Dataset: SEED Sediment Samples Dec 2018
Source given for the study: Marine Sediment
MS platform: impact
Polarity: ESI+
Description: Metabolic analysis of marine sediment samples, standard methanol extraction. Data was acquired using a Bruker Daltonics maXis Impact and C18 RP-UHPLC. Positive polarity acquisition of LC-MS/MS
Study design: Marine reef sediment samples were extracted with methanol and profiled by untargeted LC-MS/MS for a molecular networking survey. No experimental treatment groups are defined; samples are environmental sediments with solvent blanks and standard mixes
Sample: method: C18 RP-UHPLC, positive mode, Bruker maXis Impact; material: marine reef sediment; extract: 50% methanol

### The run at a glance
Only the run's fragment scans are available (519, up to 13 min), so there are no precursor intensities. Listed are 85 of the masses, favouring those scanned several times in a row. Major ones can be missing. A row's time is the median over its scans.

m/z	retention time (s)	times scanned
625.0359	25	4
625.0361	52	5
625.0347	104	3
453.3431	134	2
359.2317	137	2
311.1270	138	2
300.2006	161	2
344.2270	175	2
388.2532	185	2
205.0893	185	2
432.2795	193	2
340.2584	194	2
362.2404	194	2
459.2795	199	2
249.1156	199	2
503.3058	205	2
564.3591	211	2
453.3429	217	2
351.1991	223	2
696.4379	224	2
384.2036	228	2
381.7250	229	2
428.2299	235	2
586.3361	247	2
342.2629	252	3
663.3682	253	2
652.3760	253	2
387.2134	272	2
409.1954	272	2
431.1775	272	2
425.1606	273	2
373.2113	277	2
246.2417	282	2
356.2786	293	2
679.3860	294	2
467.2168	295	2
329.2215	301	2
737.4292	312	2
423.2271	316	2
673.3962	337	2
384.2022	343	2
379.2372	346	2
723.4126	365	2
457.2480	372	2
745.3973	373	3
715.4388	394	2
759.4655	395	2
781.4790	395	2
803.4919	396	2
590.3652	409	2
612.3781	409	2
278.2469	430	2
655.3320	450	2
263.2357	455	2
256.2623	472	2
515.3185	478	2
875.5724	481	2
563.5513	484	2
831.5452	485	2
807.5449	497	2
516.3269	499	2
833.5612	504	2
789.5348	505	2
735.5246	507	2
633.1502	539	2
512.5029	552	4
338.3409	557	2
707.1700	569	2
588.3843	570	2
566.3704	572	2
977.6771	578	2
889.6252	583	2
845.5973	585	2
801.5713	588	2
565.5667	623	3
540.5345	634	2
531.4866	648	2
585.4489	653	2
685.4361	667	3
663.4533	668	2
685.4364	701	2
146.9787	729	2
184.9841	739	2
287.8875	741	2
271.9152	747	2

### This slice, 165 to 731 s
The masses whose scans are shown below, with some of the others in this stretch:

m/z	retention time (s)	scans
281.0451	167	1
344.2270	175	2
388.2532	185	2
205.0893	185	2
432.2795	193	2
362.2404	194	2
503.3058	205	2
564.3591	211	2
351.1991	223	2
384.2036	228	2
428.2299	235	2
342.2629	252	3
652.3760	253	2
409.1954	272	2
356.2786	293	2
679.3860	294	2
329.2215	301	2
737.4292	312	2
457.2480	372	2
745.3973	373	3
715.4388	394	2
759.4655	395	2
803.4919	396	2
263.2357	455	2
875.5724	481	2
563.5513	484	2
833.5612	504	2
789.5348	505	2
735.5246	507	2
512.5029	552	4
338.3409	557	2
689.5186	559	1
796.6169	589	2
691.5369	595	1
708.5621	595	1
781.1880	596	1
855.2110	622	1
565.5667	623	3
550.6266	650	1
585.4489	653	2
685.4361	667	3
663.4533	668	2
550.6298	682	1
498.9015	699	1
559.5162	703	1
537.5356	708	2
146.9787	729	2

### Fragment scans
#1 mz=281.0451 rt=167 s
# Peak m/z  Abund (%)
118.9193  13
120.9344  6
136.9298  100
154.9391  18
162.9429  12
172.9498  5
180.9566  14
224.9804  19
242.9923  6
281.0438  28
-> Reads as inorganic or metal-containing ion. Confidence 0.65.

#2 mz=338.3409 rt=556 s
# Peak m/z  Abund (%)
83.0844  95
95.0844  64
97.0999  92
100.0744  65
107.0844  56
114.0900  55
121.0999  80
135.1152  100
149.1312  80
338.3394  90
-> Ion C22H44NO+, likely [M+H]+ of C22H43NO; structure open. Confidence 0.97.
Peak formulas, by exact mass:
338.3394 = precursor
149.1312 = C11H17+
135.1152 = C10H15+
121.0999 = C9H13+
114.0900 = C6H12NO+
107.0844 = C8H11+
100.0744 = C5H10NO+
97.0999 = C7H13+
95.0844 = C7H11+
83.0844 = C6H11+

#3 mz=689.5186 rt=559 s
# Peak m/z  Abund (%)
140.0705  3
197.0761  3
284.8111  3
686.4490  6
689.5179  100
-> Reads as inorganic or metal-containing ion. A better scan would help confirm this. Confidence 0.61.

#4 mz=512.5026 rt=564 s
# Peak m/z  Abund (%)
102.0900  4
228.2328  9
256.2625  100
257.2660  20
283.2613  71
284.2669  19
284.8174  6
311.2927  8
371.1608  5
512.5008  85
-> Composition C32H66NO3+; not identified further. A better scan would help confirm this.

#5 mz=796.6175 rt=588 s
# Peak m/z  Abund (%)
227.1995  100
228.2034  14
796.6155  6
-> Tentative composition C42H86NO12+. A better scan would help confirm this.

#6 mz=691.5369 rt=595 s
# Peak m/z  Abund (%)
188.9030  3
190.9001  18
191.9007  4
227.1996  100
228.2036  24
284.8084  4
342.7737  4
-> Tentative composition C38H75O10+. This ion alone may not settle the call.

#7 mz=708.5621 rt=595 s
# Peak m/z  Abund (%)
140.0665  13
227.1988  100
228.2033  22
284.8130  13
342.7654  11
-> Ion C38H78NO10+, likely [M+NH4]+ of C38H74O10; structure open. A better scan would help confirm this. Confidence 0.89.
Peak formulas, by exact mass:
227.1988 = C14H27O2+
Ranked candidates for C38H74O10 [M+NH4]+:
CCCCCCCCCCCC(=O)OCCOCCOCCOCCOCCOCCOCCOC(=O)CCCCCCCCCCC: 39%
something else: 61%

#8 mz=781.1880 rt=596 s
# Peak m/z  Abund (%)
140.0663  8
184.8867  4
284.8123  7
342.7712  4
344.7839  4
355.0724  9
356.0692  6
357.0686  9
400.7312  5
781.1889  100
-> Reads as siloxane background ion. A better scan would help confirm this. Confidence 0.93.

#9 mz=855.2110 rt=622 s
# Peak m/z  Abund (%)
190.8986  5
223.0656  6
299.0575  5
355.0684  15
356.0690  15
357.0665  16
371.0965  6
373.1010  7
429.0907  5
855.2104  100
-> Reads as siloxane background ion. Confidence 0.95.

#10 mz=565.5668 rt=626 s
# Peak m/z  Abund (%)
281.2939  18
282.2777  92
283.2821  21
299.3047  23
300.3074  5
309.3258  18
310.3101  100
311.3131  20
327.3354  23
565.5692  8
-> Tentative composition C36H73N2O2+. This spectrum alone may not be enough to confirm it.

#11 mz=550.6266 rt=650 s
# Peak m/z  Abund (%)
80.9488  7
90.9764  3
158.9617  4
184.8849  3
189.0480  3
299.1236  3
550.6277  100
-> Reads as inorganic or metal-containing ion. Confidence 0.80.

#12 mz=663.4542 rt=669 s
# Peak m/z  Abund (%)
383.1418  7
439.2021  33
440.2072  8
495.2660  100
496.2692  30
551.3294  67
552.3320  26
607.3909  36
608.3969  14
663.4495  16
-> Composition C42H64O4P+; not identified further. A better scan would help confirm this.

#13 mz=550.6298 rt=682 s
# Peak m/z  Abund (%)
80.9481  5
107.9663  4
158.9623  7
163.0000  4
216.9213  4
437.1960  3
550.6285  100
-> Reads as inorganic or metal-containing ion. Confidence 0.65.

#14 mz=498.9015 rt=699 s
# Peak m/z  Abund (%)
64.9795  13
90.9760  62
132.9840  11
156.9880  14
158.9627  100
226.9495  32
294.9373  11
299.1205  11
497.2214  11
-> Reads as salt cluster ion. Confidence 0.96.

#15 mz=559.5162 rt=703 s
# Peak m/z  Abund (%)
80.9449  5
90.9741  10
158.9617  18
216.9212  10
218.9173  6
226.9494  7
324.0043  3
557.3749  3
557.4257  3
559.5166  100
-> Reads as inorganic or metal-containing ion. Confidence 0.80.

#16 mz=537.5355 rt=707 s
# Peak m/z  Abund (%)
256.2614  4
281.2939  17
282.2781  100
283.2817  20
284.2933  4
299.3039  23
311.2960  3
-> Tentative composition C34H69N2O2+. A better scan would help confirm this.

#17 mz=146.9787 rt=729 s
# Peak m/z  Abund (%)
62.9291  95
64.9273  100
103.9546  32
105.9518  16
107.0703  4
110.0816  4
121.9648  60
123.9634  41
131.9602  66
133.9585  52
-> Reads as inorganic or metal-containing ion. Confidence 0.80.

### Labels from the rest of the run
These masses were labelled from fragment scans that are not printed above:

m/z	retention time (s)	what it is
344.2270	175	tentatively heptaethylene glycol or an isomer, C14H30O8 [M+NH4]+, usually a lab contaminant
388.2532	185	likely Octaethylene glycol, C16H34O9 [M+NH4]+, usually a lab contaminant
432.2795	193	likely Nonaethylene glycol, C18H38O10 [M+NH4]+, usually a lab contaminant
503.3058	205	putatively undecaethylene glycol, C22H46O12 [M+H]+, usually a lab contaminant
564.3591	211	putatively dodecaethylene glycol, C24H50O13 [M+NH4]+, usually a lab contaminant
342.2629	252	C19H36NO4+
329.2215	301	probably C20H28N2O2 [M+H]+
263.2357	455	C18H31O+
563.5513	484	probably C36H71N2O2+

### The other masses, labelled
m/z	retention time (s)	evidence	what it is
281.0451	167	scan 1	probably an inorganic or metal-containing ion
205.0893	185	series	probably an ethoxylated polymer, in a series with steps of C2H4O
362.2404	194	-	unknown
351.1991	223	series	probably an ethoxylated polymer, in a series with steps of C2H4O
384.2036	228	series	probably an ethoxylated polymer, in a series with steps of C2H4O
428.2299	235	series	probably an ethoxylated polymer, in a series with steps of C2H4O
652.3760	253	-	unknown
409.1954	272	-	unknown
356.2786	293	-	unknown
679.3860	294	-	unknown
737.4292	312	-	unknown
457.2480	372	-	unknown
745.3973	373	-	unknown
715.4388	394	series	probably an ethoxylated polymer, in a series with steps of C2H4O
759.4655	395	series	probably an ethoxylated polymer, in a series with steps of C2H4O
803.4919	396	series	probably an ethoxylated polymer, in a series with steps of C2H4O
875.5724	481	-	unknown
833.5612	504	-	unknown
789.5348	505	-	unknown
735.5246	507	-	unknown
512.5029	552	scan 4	probably C32H66NO3+
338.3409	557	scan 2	probably C22H43NO [M+H]+
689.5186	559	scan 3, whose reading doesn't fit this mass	unknown
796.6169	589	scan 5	tentatively C42H86NO12+
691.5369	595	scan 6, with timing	probably [M+H]+ of the molecule that gives 708.5621 (C38H74O10)
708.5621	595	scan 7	probably C38H74O10 [M+NH4]+
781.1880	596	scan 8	probably a siloxane background ion
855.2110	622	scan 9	probably a siloxane background ion
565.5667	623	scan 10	tentatively C36H73N2O2+
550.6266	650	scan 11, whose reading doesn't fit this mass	unknown
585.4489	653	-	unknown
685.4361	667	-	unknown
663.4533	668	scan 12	probably C42H64O4P+
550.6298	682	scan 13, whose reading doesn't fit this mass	unknown
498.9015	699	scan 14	probably a salt cluster ion
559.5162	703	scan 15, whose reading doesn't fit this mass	unknown
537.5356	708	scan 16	tentatively C34H69N2O2+
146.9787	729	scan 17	probably an inorganic or metal-containing ion

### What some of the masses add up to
- At 595 s, 2 masses probably come from one molecule, C38H74O10: 708.5621 [M+NH4]+ and 691.5369 [M+H]+.